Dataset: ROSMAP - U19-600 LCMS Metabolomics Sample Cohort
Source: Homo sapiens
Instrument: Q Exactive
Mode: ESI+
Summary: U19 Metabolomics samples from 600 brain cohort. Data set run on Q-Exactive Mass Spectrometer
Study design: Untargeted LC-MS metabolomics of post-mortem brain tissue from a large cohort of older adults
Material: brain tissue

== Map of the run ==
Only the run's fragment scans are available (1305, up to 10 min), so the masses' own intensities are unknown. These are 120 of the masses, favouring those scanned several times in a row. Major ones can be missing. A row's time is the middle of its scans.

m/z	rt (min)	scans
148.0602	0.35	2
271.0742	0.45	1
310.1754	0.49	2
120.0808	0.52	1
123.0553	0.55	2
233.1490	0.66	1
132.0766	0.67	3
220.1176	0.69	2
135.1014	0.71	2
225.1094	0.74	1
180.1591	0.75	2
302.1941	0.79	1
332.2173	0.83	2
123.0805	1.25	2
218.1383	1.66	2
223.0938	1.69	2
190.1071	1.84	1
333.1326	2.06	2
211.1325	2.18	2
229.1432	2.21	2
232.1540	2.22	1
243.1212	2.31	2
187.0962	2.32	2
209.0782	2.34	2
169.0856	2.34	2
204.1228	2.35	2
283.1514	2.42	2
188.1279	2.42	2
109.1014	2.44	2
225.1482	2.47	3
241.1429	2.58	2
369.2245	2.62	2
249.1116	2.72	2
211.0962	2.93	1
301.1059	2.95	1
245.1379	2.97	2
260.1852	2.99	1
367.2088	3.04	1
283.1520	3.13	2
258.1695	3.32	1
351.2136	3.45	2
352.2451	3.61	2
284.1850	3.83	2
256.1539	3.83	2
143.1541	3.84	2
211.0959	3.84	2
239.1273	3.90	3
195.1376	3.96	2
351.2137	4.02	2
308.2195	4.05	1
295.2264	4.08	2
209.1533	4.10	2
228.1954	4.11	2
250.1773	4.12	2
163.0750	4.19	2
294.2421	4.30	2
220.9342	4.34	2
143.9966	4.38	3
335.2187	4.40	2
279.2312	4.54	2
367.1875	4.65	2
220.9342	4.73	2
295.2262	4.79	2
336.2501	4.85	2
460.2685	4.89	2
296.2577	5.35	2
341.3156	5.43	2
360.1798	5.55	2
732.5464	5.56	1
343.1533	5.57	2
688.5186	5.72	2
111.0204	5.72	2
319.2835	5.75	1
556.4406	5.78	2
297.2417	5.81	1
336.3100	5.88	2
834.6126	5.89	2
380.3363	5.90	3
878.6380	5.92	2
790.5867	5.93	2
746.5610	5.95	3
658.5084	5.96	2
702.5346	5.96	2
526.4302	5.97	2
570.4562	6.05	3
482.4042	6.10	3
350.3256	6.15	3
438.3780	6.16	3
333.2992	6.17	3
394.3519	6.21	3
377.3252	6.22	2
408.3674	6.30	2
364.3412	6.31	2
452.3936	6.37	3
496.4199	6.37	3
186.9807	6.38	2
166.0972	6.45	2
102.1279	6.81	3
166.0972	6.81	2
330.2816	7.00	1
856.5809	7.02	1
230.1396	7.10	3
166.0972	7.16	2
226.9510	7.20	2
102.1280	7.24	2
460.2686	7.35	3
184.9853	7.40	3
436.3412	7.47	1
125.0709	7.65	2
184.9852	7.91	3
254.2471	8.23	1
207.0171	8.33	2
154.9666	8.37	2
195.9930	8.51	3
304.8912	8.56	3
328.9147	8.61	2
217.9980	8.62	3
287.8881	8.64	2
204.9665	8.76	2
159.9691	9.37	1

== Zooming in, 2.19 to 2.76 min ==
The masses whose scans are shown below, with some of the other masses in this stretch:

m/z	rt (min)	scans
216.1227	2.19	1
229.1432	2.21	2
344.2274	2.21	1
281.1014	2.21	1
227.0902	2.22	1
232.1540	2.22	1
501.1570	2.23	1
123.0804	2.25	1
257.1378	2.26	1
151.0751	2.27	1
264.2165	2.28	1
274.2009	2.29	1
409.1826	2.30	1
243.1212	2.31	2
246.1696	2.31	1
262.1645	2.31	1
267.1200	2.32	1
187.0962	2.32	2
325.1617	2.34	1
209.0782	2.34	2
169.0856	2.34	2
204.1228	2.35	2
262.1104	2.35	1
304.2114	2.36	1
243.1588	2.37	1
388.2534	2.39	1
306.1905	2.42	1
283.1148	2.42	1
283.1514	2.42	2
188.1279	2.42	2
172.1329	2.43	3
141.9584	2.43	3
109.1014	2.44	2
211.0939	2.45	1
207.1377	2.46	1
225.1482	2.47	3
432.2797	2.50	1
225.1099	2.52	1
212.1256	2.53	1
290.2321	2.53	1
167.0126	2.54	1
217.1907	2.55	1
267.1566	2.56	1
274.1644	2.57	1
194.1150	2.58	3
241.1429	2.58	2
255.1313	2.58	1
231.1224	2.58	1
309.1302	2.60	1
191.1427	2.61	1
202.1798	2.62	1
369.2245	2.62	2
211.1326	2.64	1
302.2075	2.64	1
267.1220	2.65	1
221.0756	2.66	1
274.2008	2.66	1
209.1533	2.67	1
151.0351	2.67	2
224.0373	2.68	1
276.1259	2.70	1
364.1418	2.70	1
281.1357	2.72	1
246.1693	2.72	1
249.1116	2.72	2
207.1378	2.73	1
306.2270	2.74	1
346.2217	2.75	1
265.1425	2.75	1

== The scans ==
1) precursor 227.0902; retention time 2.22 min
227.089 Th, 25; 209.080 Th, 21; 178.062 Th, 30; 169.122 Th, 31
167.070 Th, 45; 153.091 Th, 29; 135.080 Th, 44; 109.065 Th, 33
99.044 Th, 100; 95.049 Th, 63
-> Ion C11H15O5+, likely [M+H]+ of C11H14O5; structure open.
Fragment ions:
  m/z 95.049 C6H7O+
  m/z 99.044 C5H7O2+
  m/z 109.065 C7H9O+
  m/z 135.080 C9H11O+
  m/z 153.091 C9H13O2+
  m/z 167.070 C9H11O3+
  m/z 178.062 C10H10O3+•
  m/z 209.080 C11H13O4+
  m/z 227.089 C11H15O5+ precursor

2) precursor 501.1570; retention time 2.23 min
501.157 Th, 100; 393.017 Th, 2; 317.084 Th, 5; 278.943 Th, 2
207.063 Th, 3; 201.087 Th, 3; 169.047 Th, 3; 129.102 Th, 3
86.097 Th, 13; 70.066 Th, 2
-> Low-mass fragments fit 129.102 C6H13N2O+, 86.097 C5H12N+. No formula scored well. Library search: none.

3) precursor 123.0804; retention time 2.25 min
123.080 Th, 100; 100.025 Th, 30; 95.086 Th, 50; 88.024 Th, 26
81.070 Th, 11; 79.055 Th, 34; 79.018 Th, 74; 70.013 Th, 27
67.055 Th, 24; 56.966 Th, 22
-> Ion C8H11O+, likely [M+H]+ of C8H10O; structure open.
Fragment ions:
  m/z 67.055 C5H7+
  m/z 79.018 C5H3O+
  m/z 79.055 C6H7+
  m/z 81.070 C6H9+
  m/z 95.086 C7H11+
  m/z 123.080 C8H11O+ precursor

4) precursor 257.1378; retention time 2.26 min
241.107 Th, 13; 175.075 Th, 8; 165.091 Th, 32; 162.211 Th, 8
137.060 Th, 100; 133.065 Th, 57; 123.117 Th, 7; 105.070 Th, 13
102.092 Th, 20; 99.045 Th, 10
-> Tentatively 2-[4-(3-Hydroxypropyl)-2-methoxyphenoxy]-1,3-propanediol, COc1cc(CCCO)ccc1OC(CO)CO (C13H20O5, [M+H]+).
Fragment ions:
  m/z 99.045 C5H7O2+
  m/z 105.070 C8H9+
  m/z 123.117 C9H15+
  m/z 133.065 C9H9O+
  m/z 137.060 C8H9O2+
  m/z 165.091 C10H13O2+
  m/z 175.075 C11H11O2+
  m/z 241.107 C12H17O5+
Chance of each structure for C13H20O5 [M+H]+:
  2-[4-(3-Hydroxypropyl)-2-methoxyphenoxy]-1,3-propanediol, COc1cc(CCCO)ccc1OC(CO)CO, p=0.61
  not listed, p=0.39

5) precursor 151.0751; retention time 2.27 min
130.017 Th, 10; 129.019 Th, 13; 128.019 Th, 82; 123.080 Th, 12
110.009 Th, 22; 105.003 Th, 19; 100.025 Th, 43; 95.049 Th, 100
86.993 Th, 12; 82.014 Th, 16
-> Composition C9H11O2+; not identified further. Some main peaks are unassigned, so the spectrum may be mixed.

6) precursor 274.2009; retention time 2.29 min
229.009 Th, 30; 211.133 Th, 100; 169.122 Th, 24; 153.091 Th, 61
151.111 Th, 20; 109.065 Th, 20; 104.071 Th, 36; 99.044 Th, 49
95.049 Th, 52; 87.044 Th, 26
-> Best ion formula, uncertain: C14H28NO4+.
Fragment ions:
  m/z 87.044 C4H7O2+
  m/z 95.049 C6H7O+
  m/z 99.044 C5H7O2+
  m/z 109.065 C7H9O+
  m/z 169.122 C10H17O2+
  m/z 211.133 C12H19O3+

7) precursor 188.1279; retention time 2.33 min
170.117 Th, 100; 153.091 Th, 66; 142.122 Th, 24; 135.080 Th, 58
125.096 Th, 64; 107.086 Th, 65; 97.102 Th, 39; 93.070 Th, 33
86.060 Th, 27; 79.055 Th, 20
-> Tentatively 9-amino-9-oxononanoic acid, NC(=O)CCCCCCCC(=O)O (C9H17NO3, [M+H]+).
Fragment ions:
  m/z 79.055 C6H7+
  m/z 86.060 C4H8NO+
  m/z 93.070 C7H9+
  m/z 97.102 C7H13+
  m/z 107.086 C8H11+
  m/z 125.096 C8H13O+
  m/z 135.080 C9H11O+
  m/z 142.122 C8H16NO+
  m/z 153.091 C9H13O2+
  m/z 170.117 C9H16NO2+
Chance of each structure for C9H17NO3 [M+H]+:
  9-amino-9-oxononanoic acid, NC(=O)CCCCCCCC(=O)O, p=0.50
  8-amino-7-oxononanoic acid, CC(N)C(=O)CCCCCC(=O)O, p=0.07
  8-amino-2-methyl-8-oxooctanoic acid, CC(CCCCCC(N)=O)C(=O)O, p=0.05
  not listed, p=0.38

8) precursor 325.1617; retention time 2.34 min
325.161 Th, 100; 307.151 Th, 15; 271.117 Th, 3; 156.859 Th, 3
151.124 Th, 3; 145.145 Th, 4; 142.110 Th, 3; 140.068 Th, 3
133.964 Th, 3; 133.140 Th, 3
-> Best ion formula, uncertain: C15H26NaO6+. This scan alone may not settle the call.

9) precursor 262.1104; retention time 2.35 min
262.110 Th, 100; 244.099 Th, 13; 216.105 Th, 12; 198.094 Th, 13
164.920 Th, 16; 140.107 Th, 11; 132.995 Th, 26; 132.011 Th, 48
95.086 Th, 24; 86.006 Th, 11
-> Ion C11H20NO4S+, likely [M+H]+ of C11H19NO4S; structure open.
Fragment ions:
  m/z 86.006 C3H4NS+
  m/z 95.086 C7H11+
  m/z 132.011 C4H6NO2S+
  m/z 132.995 C4H5O3S+
  m/z 140.107 C8H14NO+
  m/z 198.094 C10H16NOS+
  m/z 216.105 C10H18NO2S+
  m/z 262.110 C11H20NO4S+ precursor
Chance of each structure for C11H19NO4S [M+H]+:
  O=C(O)CCCCCCC1NC(C(=O)O)CS1 (in silico), p=0.20
  not listed, p=0.80

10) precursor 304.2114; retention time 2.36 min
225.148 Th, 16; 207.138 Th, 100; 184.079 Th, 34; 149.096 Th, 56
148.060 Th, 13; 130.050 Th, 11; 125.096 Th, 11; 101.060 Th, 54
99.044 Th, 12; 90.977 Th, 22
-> Best ion formula, uncertain: C15H30NO5+.
Fragment ions:
  m/z 99.044 C5H7O2+
  m/z 101.060 C5H9O2+
  m/z 125.096 C8H13O+
  m/z 130.050 C5H8NO3+
  m/z 148.060 C5H10NO4+
  m/z 149.096 C10H13O+
  m/z 207.138 C13H19O2+
  m/z 225.148 C13H21O3+

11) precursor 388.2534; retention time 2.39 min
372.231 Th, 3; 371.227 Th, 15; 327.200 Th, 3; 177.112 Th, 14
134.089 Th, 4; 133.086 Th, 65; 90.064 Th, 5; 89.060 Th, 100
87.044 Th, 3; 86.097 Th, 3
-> Likely Octaethylene glycol, OCCOCCOCCOCCOCCOCCOCCOCCO (C16H34O9, [M+NH4]+).
Fragment ions:
  m/z 89.060 C4H9O2+ from *CCOCCO
  m/z 133.086 C6H13O3+ from *CCOCCOCCO
  m/z 177.112 C8H17O4+ from *CCOCCOCCOCCO
Chance of each structure for C16H34O9 [M+NH4]+:
  Octaethylene glycol, OCCOCCOCCOCCOCCOCCOCCOCCO, p=0.89
  not listed, p=0.11

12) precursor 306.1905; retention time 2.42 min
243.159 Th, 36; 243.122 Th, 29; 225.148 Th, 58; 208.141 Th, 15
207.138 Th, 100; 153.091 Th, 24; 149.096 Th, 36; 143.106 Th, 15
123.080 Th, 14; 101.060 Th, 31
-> Ion C14H28NO6+, likely [M+NH4]+ of C14H24O6; structure open.
Fragment ions:
  m/z 101.060 C5H9O2+
  m/z 123.080 C8H11O+
  m/z 143.106 C8H15O2+
  m/z 149.096 C10H13O+
  m/z 153.091 C9H13O2+
  m/z 207.138 C13H19O2+
  m/z 225.148 C13H21O3+
  m/z 243.122 C12H19O5+
  m/z 243.159 C13H23O4+

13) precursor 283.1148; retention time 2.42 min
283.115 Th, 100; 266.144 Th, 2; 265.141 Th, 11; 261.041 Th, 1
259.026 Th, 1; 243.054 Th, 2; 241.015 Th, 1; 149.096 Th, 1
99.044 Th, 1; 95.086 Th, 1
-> Composition C12H20NaO6+; not identified further. Another ion of the same compound would help confirm this.

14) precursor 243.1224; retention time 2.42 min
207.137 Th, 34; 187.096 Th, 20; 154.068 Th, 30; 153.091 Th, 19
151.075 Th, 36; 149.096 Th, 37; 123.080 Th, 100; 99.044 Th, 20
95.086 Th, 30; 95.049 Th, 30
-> Ion C12H19O5+, likely [M+H]+ of C12H18O5; structure open.
Fragment ions:
  m/z 95.049 C6H7O+
  m/z 95.086 C7H11+
  m/z 99.044 C5H7O2+
  m/z 123.080 C8H11O+
  m/z 149.096 C10H13O+
  m/z 151.075 C9H11O2+
  m/z 153.091 C9H13O2+
  m/z 187.096 C9H15O4+

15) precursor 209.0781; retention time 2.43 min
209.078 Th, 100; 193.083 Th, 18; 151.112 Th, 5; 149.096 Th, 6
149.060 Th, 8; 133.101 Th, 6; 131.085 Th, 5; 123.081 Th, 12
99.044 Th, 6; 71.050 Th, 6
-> Low-mass fragments fit 123.081 C8H11O+, 99.044 C5H7O2+. No formula scored well. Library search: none.

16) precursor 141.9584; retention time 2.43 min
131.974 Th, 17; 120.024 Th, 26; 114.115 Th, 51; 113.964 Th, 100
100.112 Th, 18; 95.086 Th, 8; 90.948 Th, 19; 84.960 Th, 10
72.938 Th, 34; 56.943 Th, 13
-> Likely inorganic or metal-containing ion.

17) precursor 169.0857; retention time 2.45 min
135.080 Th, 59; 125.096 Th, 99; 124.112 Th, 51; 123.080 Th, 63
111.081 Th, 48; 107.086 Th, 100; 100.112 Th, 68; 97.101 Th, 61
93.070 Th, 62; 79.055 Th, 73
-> Composition C9H13O3+; not identified further.
Fragment ions:
  m/z 79.055 C6H7+
  m/z 93.070 C7H9+
  m/z 97.101 C7H13+
  m/z 107.086 C8H11+
  m/z 111.081 C7H11O+
  m/z 123.080 C8H11O+
  m/z 125.096 C8H13O+

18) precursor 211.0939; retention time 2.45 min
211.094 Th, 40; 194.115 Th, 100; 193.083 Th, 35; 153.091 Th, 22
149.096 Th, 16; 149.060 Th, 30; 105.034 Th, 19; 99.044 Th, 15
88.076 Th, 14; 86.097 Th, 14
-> Neutral losses: H2O to 193.083. Low-mass fragments fit 99.044 C5H7O2+. No formula scored well. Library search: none.

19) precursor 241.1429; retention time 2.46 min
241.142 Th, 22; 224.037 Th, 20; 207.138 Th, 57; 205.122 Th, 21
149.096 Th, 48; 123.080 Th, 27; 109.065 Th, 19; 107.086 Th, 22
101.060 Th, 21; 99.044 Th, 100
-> Ion C13H21O4+, likely [M+H]+ of C13H20O4; structure open.
Fragment ions:
  m/z 99.044 C5H7O2+
  m/z 101.060 C5H9O2+
  m/z 107.086 C8H11+
  m/z 109.065 C7H9O+
  m/z 123.080 C8H11O+
  m/z 149.096 C10H13O+
  m/z 205.122 C13H17O2+
  m/z 241.142 C13H21O4+ precursor

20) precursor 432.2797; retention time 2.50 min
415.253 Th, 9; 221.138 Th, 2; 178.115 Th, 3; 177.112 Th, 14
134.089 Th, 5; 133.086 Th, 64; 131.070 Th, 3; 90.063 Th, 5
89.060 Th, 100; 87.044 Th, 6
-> Likely Nonaethylene glycol, OCCOCCOCCOCCOCCOCCOCCOCCOCCO (C18H38O10, [M+NH4]+).
Fragment ions:
  m/z 87.044 C4H7O2+
  m/z 89.060 C4H9O2+ from *CCOCCO
  m/z 133.086 C6H13O3+ from *CCOCCOCCO
  m/z 177.112 C8H17O4+ from *CCOCCOCCOCCO
  m/z 415.253 C18H39O10+
Chance of each structure for C18H38O10 [M+NH4]+:
  Nonaethylene glycol, OCCOCCOCCOCCOCCOCCOCCOCCOCCO, p=0.87
  not listed, p=0.13

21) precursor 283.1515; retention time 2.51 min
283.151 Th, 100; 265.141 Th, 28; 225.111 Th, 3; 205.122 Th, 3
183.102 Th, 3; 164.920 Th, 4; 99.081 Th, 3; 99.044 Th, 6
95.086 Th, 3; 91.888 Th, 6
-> Ion C13H24NaO5+, likely [M+Na]+ of C13H24O5; structure open. This scan alone may not settle the call.
Fragment ions:
  m/z 95.086 C7H11+
  m/z 99.044 C5H7O2+
  m/z 99.081 C6H11O+
  m/z 183.102 C10H15O3+
  m/z 205.122 C13H17O2+
  m/z 265.141 C13H22NaO4+
  m/z 283.151 C13H24NaO5+ precursor

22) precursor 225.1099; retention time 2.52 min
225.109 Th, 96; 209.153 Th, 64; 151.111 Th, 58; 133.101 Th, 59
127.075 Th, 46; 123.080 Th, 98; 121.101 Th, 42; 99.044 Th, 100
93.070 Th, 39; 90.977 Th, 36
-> Low-mass fragments fit 151.111 C10H15O+, 127.075 C7H11O2+, 99.044 C5H7O2+. No formula scored well. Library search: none.

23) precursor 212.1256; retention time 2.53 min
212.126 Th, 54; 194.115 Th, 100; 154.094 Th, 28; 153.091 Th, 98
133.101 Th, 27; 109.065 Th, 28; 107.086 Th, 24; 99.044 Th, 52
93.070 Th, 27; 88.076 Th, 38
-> Neutral losses: H2O to 194.115. Low-mass fragments fit 88.076 C4H10NO+. Ranked ion formulas (unconfirmed): C9H19NNaO3+, score 0.13. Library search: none.

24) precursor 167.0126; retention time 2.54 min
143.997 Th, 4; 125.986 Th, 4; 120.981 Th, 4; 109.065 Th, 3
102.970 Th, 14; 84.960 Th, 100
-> Likely inorganic or metal-containing ion.

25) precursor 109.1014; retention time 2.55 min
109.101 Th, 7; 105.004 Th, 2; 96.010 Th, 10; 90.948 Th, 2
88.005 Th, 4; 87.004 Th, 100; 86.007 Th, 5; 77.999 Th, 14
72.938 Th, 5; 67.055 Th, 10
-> Composition C8H13+; not identified further. This scan alone may not settle the call. Some main peaks are unassigned, so the spectrum may be mixed.

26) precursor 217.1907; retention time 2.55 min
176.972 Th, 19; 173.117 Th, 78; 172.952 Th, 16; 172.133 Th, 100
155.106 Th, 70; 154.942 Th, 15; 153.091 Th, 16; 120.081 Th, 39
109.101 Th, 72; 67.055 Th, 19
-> Best ion formula, uncertain: C11H25N2O2+. Another ion of the same compound would help confirm this. Some main peaks are unassigned, so the spectrum may be mixed.

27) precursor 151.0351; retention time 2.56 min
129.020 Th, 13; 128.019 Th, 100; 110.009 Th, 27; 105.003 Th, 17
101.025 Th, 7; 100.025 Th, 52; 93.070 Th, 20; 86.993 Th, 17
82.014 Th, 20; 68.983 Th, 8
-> Reads as magnesium adduct ion (MgC5H7N2O2+).

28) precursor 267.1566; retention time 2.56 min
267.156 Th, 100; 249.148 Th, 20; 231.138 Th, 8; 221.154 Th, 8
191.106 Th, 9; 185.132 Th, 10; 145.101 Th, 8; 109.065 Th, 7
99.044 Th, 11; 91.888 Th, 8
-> Best ion formula, uncertain: C13H24NaO4+. This scan alone may not settle the call.

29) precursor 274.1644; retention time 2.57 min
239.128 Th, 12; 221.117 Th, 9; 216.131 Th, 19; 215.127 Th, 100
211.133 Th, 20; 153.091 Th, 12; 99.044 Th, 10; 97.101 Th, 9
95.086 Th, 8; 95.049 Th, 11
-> Ion C13H24NO5+, likely [M+NH4]+ of C13H20O5; structure open.
Fragment ions:
  m/z 95.049 C6H7O+
  m/z 95.086 C7H11+
  m/z 97.101 C7H13+
  m/z 99.044 C5H7O2+
  m/z 153.091 C9H13O2+
  m/z 211.133 C12H19O3+
  m/z 215.127 C11H19O4+
  m/z 221.117 C13H17O3+
  m/z 239.128 C13H19O4+

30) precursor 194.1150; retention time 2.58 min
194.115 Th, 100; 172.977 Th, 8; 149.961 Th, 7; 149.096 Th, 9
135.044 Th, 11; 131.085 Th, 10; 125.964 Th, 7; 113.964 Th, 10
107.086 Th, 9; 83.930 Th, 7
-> Composition C9H17NNaO2+; not identified further. Another ion of the same compound would help confirm this.

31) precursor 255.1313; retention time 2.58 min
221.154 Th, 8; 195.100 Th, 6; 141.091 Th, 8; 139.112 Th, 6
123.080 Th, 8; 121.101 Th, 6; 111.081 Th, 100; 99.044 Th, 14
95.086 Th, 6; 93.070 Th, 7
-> Low-mass fragments fit 111.081 C7H11O+, 99.044 C5H7O2+, 95.086 C7H11+. No formula scored well. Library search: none.

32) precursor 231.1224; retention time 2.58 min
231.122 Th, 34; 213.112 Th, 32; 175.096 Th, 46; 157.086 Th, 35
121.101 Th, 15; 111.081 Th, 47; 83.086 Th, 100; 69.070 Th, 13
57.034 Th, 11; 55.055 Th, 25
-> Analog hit: Suberyl glycine | O=C(O)CCCCCCC(=O)NCC(=O)O | [M+H]+ | delta -0.9952 | +CH -N. Ion C11H19O5+, neutral C11H18O5. Treat the relationship as a lead only.
Fragment ions:
  m/z 55.055 C4H7+
  m/z 69.070 C5H9+
  m/z 83.086 C6H11+
  m/z 111.081 C7H11O+
  m/z 157.086 C8H13O3+
  m/z 175.096 C8H15O4+
  m/z 213.112 C11H17O4+
  m/z 231.122 C11H19O5+ precursor

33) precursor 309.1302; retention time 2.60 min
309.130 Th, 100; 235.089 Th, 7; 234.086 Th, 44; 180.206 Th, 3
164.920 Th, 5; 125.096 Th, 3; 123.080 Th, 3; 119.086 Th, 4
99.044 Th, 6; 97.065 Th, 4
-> Ion C14H22NaO6+, likely [M+Na]+ of C14H22O6; structure open.
Fragment ions:
  m/z 97.065 C6H9O+
  m/z 99.044 C5H7O2+
  m/z 119.086 C9H11+
  m/z 123.080 C8H11O+
  m/z 125.096 C8H13O+
  m/z 234.086 C11H15NaO4+•
  m/z 309.130 C14H22NaO6+ precursor
Chance of each structure for C14H22O6 [M+Na]+:
  COc1cc(CCCO)cc(OC)c1OC(CO)CO, p=0.50
  not listed, p=0.50

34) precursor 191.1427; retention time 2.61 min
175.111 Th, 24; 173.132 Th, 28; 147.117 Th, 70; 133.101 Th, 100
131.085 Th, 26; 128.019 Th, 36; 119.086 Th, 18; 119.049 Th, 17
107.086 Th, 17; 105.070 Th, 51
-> Composition C13H19O+; not identified further.
Fragment ions:
  m/z 105.070 C8H9+
  m/z 107.086 C8H11+
  m/z 119.049 C8H7O+
  m/z 119.086 C9H11+
  m/z 131.085 C10H11+
  m/z 133.101 C10H13+
  m/z 147.117 C11H15+
  m/z 173.132 C13H17+
  m/z 175.111 C12H15O+

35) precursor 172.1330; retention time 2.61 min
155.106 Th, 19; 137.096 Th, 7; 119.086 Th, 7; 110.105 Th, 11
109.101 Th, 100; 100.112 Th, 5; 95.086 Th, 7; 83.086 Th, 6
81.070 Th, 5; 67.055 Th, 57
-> Ion C9H18NO2+, likely [M+NH4]+ of C9H14O2; structure open.
Fragment ions:
  m/z 67.055 C5H7+
  m/z 81.070 C6H9+
  m/z 83.086 C6H11+
  m/z 95.086 C7H11+
  m/z 109.101 C8H13+
  m/z 119.086 C9H11+
  m/z 137.096 C9H13O+
  m/z 155.106 C9H15O2+

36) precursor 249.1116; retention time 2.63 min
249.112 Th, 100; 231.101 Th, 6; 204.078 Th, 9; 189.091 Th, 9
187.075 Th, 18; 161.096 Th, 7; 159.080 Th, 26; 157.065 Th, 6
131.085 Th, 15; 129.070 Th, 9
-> Composition C14H17O4+; not identified further.
Fragment ions:
  m/z 129.070 C10H9+
  m/z 131.085 C10H11+
  m/z 157.065 C11H9O+
  m/z 159.080 C11H11O+
  m/z 161.096 C11H13O+
  m/z 187.075 C12H11O2+
  m/z 189.091 C12H13O2+
  m/z 204.078 C12H12O3+•
  m/z 231.101 C14H15O3+
  m/z 249.112 C14H17O4+ precursor

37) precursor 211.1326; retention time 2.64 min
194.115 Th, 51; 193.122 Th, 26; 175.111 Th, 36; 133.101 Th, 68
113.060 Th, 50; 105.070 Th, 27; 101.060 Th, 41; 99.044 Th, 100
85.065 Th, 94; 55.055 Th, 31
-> Composition C12H19O3+; not identified further.
Fragment ions:
  m/z 55.055 C4H7+
  m/z 85.065 C5H9O+
  m/z 99.044 C5H7O2+
  m/z 101.060 C5H9O2+
  m/z 105.070 C8H9+
  m/z 113.060 C6H9O2+
  m/z 133.101 C10H13+
  m/z 175.111 C12H15O+
  m/z 193.122 C12H17O2+

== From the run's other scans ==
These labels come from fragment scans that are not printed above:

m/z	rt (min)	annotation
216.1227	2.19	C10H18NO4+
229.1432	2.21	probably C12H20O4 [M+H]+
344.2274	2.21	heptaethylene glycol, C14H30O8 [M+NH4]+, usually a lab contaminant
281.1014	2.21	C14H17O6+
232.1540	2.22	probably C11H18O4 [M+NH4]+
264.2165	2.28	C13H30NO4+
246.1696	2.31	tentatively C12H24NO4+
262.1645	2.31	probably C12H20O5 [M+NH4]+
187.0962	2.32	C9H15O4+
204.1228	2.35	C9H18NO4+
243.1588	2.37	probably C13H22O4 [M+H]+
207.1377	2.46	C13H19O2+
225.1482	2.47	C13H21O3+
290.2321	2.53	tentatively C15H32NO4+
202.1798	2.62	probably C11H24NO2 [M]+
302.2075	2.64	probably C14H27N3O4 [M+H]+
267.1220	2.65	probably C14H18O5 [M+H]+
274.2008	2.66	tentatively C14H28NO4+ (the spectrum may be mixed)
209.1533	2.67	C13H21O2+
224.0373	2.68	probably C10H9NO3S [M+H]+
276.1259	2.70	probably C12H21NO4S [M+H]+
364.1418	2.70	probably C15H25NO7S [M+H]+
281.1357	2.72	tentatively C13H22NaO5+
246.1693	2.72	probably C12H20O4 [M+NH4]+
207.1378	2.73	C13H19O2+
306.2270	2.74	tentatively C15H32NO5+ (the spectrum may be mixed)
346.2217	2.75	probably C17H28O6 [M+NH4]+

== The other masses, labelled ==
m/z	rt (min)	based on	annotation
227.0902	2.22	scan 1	probably C11H14O5 [M+H]+
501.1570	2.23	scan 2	no label
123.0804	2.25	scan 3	probably C8H10O [M+H]+
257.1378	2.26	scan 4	tentatively 2-[4-(3-Hydroxypropyl)-2-methoxyphenoxy]-1,3-propanediol, C13H20O5 [M+H]+
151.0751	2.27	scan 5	probably C9H11O2+ (the spectrum may be mixed)
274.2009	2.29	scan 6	tentatively C14H28NO4+
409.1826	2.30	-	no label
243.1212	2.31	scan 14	probably C12H18O5 [M+H]+
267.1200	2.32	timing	probably [M+Na]+ of the molecule that gives 262.1645 (C12H20O5)
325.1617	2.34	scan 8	tentatively C15H26NaO6+
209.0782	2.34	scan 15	no label
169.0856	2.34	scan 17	C9H13O3+
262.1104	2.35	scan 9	probably C11H19NO4S [M+H]+
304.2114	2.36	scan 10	tentatively C15H30NO5+
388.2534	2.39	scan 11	likely Octaethylene glycol, C16H34O9 [M+NH4]+, usually a lab contaminant
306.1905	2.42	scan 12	probably C14H24O6 [M+NH4]+
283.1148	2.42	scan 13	probably C12H20NaO6+
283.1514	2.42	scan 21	probably C13H24O5 [M+Na]+
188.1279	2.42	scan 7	tentatively 9-amino-9-oxononanoic acid, C9H17NO3 [M+H]+
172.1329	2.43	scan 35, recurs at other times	probably C9H14O2 [M+NH4]+ (perhaps background, or a peak's tail)
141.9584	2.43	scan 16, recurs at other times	probably an inorganic or metal-containing ion (perhaps background, or a peak's tail)
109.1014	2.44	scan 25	probably C8H13+ (the spectrum may be mixed)
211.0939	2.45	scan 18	no label
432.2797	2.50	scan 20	likely Nonaethylene glycol, C18H38O10 [M+NH4]+, usually a lab contaminant
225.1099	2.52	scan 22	no label
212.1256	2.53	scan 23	no label
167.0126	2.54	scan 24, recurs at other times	probably an inorganic or metal-containing ion (perhaps background, or a peak's tail)
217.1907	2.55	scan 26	tentatively C11H25N2O2+ (the spectrum may be mixed)
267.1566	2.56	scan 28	tentatively C13H24NaO4+
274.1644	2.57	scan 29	probably C13H20O5 [M+NH4]+
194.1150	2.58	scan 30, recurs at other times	probably C9H17NNaO2+ (perhaps background, or a peak's tail)
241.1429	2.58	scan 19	probably C13H20O4 [M+H]+
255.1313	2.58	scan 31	no label
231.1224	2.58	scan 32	probably C11H18O5 [M+H]+
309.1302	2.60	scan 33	probably C14H22O6 [M+Na]+
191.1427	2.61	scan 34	C13H19O+
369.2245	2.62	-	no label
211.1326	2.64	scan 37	C12H19O3+
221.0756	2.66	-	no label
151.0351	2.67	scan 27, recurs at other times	probably a magnesium adduct ion (perhaps background, or a peak's tail)
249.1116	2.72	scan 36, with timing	probably [M+H-H2O]+ of the molecule that gives 267.1220 (C14H18O5)
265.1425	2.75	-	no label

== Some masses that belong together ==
- At 2.31 min, 2 masses probably come from one molecule, C12H20O5: 262.1645 [M+NH4]+ and 267.1200 [M+Na]+.
- At 2.65 min, 2 masses probably come from one molecule, C14H18O5: 267.1220 [M+H]+ and 249.1116 [M+H-H2O]+.